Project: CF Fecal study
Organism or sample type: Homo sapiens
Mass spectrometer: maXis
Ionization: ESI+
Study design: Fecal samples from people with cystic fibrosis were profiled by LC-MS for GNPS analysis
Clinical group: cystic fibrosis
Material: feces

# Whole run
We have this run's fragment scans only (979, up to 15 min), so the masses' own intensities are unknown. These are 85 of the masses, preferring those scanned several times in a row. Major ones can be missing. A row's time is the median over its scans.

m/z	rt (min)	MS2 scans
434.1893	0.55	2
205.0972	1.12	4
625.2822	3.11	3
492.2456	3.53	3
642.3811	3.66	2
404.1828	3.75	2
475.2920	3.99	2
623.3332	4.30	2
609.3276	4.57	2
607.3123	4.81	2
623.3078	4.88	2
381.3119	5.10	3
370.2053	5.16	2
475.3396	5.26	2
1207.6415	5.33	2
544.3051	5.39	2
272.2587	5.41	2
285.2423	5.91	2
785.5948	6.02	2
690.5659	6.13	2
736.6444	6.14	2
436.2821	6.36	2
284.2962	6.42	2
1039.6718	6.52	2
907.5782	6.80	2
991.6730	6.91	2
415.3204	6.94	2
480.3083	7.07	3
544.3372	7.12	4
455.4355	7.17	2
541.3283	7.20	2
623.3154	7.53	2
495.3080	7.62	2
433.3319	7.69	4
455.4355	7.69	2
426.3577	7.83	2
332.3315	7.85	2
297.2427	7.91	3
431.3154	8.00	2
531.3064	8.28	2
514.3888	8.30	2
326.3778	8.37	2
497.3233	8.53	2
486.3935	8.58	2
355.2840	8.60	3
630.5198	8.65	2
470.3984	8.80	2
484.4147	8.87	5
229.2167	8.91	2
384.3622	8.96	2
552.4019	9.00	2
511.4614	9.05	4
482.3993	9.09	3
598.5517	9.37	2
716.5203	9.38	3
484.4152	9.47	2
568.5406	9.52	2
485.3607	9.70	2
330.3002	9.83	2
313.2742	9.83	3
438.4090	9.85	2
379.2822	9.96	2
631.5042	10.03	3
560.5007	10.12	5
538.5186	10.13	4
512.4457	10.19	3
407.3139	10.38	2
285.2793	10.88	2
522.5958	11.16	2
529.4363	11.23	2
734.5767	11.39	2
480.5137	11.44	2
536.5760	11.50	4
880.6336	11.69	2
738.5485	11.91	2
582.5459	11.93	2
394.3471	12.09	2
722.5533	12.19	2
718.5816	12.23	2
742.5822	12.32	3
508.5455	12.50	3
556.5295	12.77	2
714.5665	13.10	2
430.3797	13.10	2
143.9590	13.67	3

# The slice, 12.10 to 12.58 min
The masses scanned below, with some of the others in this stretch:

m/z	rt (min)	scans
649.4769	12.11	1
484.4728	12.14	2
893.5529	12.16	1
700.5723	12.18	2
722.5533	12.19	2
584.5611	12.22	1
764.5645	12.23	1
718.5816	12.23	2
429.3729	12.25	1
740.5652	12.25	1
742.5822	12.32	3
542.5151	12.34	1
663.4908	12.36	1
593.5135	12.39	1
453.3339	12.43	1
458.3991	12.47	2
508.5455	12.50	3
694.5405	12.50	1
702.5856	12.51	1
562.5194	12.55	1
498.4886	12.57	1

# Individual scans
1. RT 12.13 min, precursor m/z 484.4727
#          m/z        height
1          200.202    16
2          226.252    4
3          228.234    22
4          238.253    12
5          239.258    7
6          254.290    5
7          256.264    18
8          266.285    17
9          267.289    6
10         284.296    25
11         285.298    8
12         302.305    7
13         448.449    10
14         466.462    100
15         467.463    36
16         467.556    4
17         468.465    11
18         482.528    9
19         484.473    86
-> A weak lead: Cer 30:0;O2, C30H61NO3, [M+H]+. (p = 0.58).
Annotated peaks: 484.473 C30H62NO3+ (precursor); 466.462 C30H60NO2+ (loss of H2O); 448.449 C30H58NO+ (loss of 2 H2O); 302.305 C18H40NO2+; 284.296 C18H38NO+; 266.285 C18H36N+; 256.264 C16H34NO+; 238.253 C16H32N+; 228.234 C14H30NO+; 226.252 C15H32N+; 200.202 C12H26NO+

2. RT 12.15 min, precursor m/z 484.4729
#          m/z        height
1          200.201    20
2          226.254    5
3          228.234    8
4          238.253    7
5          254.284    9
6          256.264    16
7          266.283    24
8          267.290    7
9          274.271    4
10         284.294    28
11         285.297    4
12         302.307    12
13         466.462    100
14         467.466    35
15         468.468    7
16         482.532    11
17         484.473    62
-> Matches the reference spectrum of Cer 30:0;O2: C30H61NO3, ion [M+H]+. Compound class: ceramide.
Annotated peaks: 484.473 C30H62NO3+ (precursor); 466.462 C30H60NO2+ (loss of H2O); 302.307 C18H40NO2+; 284.294 C18H38NO+; 266.283 C18H36N+; 254.284 C17H36N+; 200.201 C12H26NO+

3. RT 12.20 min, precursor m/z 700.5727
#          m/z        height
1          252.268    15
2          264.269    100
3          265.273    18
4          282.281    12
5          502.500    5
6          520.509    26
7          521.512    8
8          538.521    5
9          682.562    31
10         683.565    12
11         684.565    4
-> Lipid: HexCer 18:1;O2/16:0 (C40H77NO8, [M+H]+). Double-bond positions are not determined.
Annotated peaks: 682.562 C40H76NO7+ (loss of H2O); 538.521 C34H68NO3+; 520.509 C34H66NO2+; 502.500 C34H64NO+; 282.281 C18H36NO+; 264.269 C18H34N+; 252.268 C17H34N+

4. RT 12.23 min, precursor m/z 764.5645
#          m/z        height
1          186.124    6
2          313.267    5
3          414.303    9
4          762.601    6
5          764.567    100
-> Lipid HexCer 36:2;O3 (C42H79NO9, [M+Na]+); chains and positions are not fixed. This ion alone may not settle the call. (p = 0.90).
Annotated peaks: 764.567 C42H79NNaO9+ (precursor); 414.303 C26H40NO3+; 186.124 C11H17NNa+

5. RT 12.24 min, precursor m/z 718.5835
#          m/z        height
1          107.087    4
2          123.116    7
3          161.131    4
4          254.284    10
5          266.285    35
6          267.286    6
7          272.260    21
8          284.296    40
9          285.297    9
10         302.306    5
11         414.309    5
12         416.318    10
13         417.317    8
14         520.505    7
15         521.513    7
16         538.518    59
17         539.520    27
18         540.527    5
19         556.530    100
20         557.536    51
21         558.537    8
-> A weak lead: HexCer 34:0;O3, C40H79NO9, [M+H]+. (p = 0.57).
Annotated peaks: 556.530 C34H70NO4+; 538.518 C34H68NO3+; 520.505 C34H66NO2+; 302.306 C18H40NO2+; 284.296 C18H38NO+; 272.260 C16H34NO2+; 266.285 C18H36N+; 254.284 C17H36N+; 161.131 C12H17+; 123.116 C9H15+

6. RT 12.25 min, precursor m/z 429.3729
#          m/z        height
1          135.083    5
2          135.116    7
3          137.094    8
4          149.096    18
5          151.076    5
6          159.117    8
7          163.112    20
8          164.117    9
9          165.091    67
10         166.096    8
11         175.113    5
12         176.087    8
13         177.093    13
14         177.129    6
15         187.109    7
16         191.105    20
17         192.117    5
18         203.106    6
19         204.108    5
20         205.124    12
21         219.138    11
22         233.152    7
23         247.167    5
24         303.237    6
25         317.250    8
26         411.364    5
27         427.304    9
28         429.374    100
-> Ion formula C29H49O2+; adduct and structure open. This scan alone may not settle the call. (p = 0.95).
Annotated peaks: 429.374 C29H49O2+ (precursor); 411.364 C29H47O+ (loss of H2O); 233.152 C15H21O2+; 219.138 C14H19O2+; 203.106 C13H15O2+; 175.113 C12H15O+; 165.091 C10H13O2+; 163.112 C11H15O+; 159.117 C12H15+; 151.076 C9H11O2+; 149.096 C10H13O+; 135.116 C10H15+

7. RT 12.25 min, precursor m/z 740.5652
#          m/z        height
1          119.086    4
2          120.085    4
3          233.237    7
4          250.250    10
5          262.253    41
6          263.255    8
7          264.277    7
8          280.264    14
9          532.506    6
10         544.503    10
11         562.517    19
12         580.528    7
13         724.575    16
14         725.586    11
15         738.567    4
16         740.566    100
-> Elutes with scan 5, and the two masses fit one molecule, C40H79NO9, as [M+H]+ there and [M+Na]+ here. Without that clue: C42H78NO9+; most likely C42H77NO9 as [M+H]+. No structure assigned. This scan alone may not settle the call. (p = 0.74).
Annotated peaks: 740.566 C42H78NO9+ (precursor); 580.528 C36H70NO4+; 562.517 C36H68NO3+; 532.506 C35H66NO2+; 280.264 C18H34NO+; 262.253 C18H32N+; 119.086 C9H11+

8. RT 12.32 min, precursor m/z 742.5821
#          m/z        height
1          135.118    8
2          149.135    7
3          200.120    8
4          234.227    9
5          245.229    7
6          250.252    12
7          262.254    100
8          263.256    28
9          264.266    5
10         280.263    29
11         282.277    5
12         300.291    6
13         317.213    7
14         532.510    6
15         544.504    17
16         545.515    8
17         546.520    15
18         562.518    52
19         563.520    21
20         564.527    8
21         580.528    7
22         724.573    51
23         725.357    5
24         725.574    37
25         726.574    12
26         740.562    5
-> Ion formula C42H80NO9+; adduct and structure open. (p = 0.99). Likely class: Sphingolipids.
Annotated peaks: 724.573 C42H78NO8+ (loss of H2O); 580.528 C36H70NO4+; 562.518 C36H68NO3+; 545.515 C33H69O5+; 532.510 C35H66NO2+; 300.291 C18H38NO2+; 280.263 C18H34NO+; 262.254 C18H32N+; 250.252 C17H32N+

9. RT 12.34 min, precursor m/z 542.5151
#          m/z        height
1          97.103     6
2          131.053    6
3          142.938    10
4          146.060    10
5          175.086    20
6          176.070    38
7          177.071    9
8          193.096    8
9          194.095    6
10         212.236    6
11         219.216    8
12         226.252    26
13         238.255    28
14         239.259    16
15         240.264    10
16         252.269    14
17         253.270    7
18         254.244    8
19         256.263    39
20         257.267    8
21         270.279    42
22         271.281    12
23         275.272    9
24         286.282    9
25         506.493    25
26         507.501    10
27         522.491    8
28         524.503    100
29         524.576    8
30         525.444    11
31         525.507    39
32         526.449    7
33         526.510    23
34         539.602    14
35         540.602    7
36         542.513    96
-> C33H68NO4+; most likely C33H67NO4 as [M+H]+. No structure assigned. (p = 0.90). Likely class: Sphingolipids.
Annotated peaks: 542.513 C33H68NO4+ (precursor); 524.503 C33H66NO3+ (loss of H2O); 506.493 C33H64NO2+ (loss of 2 H2O); 275.272 C20H35+; 270.279 C17H36NO+; 256.263 C16H34NO+; 252.269 C17H34N+; 226.252 C15H32N+; 212.236 C14H30N+

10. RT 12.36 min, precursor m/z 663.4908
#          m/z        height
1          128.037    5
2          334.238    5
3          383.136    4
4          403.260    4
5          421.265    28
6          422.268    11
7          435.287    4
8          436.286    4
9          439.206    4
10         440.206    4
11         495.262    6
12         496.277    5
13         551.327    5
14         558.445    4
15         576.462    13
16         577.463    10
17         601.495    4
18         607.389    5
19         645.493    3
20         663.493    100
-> Ion formula C36H68N2NaO7+; adduct and structure open. This scan alone may not settle the call.

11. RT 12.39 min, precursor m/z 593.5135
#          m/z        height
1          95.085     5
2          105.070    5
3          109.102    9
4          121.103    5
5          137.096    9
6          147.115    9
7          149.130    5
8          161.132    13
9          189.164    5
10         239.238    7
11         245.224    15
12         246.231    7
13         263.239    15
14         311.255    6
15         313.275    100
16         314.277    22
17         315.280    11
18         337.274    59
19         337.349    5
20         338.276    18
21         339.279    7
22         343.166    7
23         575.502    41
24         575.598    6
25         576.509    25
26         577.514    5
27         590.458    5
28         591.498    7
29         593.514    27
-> Ion formula probably C37H69O5+.
Annotated peaks: 593.514 C37H69O5+ (precursor); 576.509 C37H68O4+•; 575.502 C37H67O4+ (loss of H2O); 337.274 C21H37O3+; 313.275 C19H37O3+; 239.238 C16H31O+; 189.164 C14H21+; 161.132 C12H17+; 137.096 C9H13O+; 109.102 C8H13+; 105.070 C8H9+; 95.085 C7H11+

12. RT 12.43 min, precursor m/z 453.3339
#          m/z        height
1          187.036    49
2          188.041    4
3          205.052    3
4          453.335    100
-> Ion formula probably C28H46NaO3+. (p = 0.58).
Structure candidates for C28H46O3 [M+Na]+, most likely first: Cc1c(O)cc2c(c1C=O)OC(C)(CCCC(C)CCCC(C)CCCC(C)C)CC2, p=11%; Cc1cc(O)c(C=O)c2c1OC(C)(CCCC(C)CCCC(C)CCCC(C)C)CC2, p=10%; CC(=O)c1c(O)ccc2c1OC(C)(CCCC(C)CCCC(C)CCCC(C)C)CC2, p=6%; CC(=O)c1cc2c(cc1O)OC(C)(CCCC(C)CCCC(C)CCCC(C)C)CC2, p=4%; none of these, p=69%
Annotated peaks: 453.335 C28H46NaO3+ (precursor); 187.036 C9H8NaO3+

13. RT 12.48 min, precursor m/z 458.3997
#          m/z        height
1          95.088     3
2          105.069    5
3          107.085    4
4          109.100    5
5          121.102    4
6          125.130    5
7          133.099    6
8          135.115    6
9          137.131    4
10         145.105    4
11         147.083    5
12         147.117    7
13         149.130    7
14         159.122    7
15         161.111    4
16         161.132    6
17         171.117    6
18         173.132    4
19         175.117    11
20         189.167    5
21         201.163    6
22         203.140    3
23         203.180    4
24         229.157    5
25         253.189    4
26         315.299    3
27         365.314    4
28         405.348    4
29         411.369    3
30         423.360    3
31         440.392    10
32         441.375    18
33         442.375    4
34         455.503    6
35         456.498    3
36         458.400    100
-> Ion formula C30H52NO2+; adduct and structure open.

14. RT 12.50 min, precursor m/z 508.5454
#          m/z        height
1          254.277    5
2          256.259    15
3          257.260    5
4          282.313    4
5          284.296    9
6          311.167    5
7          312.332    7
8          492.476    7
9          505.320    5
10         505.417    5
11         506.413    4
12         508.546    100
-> Ion formula probably C34H70NO+.

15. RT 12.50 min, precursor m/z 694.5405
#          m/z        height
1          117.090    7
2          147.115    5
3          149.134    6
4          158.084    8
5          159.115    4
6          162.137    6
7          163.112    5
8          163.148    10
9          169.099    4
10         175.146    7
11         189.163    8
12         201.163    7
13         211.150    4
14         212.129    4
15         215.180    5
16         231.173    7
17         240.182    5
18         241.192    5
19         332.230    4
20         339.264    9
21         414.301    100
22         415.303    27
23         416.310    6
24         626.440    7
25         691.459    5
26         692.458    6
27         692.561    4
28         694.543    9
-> Ion formula probably C44H72NO5+. (p = 0.80).
Annotated peaks: 694.543 C44H72NO5+ (precursor); 414.301 C26H40NO3+; 231.173 C16H23O+; 215.180 C16H23+; 212.129 C11H18NO3+; 201.163 C15H21+; 189.163 C14H21+; 163.148 C12H19+; 163.112 C11H15O+; 117.090 C6H13O2+

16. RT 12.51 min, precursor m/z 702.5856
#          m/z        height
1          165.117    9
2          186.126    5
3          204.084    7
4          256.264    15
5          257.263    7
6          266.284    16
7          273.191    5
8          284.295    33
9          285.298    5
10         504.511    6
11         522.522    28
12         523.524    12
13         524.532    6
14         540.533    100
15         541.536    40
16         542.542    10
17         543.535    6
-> A weak lead: HexCer 34:0;O2, C40H79NO8, [M+H]+. (p = 0.61).
Annotated peaks: 543.535 C34H71O4+; 540.533 C34H70NO3+; 522.522 C34H68NO2+; 504.511 C34H66NO+; 284.295 C18H38NO+; 266.284 C18H36N+; 256.264 C16H34NO+

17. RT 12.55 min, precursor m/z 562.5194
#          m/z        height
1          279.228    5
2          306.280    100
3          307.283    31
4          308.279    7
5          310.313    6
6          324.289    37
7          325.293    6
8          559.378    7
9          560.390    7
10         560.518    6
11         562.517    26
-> C36H68NO3+; most likely C36H67NO3 as [M+H]+. No structure assigned. (p = 0.71).
Structure candidates for C36H67NO3 [M+H]+, most likely first: CCCCCC=CCC=CCCCCCCCC(=O)NCCOC(=O)CCCCCCCCCCCCCCC (in silico), p=9%; 2-(hexadecanoylamino)ethyl (9Z,12Z)-octadeca-9,12-dienoate, CCCCCC=CCC=CCCCCCCCC(=O)OCCNC(=O)CCCCCCCCCCCCCCC, p=8%; N-hexadecanoyl-N-(2-hydroxyethyl)octadeca-9,12-dienamide, CCCCCC=CCC=CCCCCCCCC(=O)N(CCO)C(=O)CCCCCCCCCCCCCCC, p=4%; none of these, p=79%
Annotated peaks: 562.517 C36H68NO3+ (precursor); 324.289 C20H38NO2+; 306.280 C20H36NO+

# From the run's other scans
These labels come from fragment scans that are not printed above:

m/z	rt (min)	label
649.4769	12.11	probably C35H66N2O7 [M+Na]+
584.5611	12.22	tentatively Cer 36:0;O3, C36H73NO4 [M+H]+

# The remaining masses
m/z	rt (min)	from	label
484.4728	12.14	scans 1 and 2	putatively Cer 30:0;O2, C30H61NO3 [M+H]+
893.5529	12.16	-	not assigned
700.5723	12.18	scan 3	HexCer 18:1;O2/16:0, C40H77NO8 [M+H]+
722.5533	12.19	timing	probably [M+Na]+ of the molecule that gives 700.5723 (HexCer 18:1;O2/16:0)
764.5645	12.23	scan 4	likely HexCer 36:2;O3, C42H79NO9 [M+Na]+
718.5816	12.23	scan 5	tentatively HexCer 34:0;O3, C40H79NO9 [M+H]+
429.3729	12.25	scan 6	probably C29H49O2+
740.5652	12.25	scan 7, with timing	probably C42H77NO9 [M+H]+, though it may just be [M+Na]+ of the molecule that gives 718.5816 (tentatively HexCer 34:0;O3)
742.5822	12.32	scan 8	C42H80NO9+
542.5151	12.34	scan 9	probably C33H67NO4 [M+H]+
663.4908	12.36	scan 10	probably C36H68N2NaO7+
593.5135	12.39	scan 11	tentatively C37H69O5+
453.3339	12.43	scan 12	tentatively C28H46NaO3+
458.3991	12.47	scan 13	probably C30H52NO2+
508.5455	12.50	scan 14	tentatively C34H70NO+
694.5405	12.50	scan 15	tentatively C44H72NO5+
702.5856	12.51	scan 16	tentatively HexCer 34:0;O2, C40H79NO8 [M+H]+
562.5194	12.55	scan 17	probably C36H67NO3 [M+H]+
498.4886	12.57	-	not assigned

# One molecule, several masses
- At 12.18 min, 2 masses probably come from one molecule, HexCer 18:1;O2/16:0 (C40H77NO8): 700.5723 [M+H]+ and 722.5533 [M+Na]+.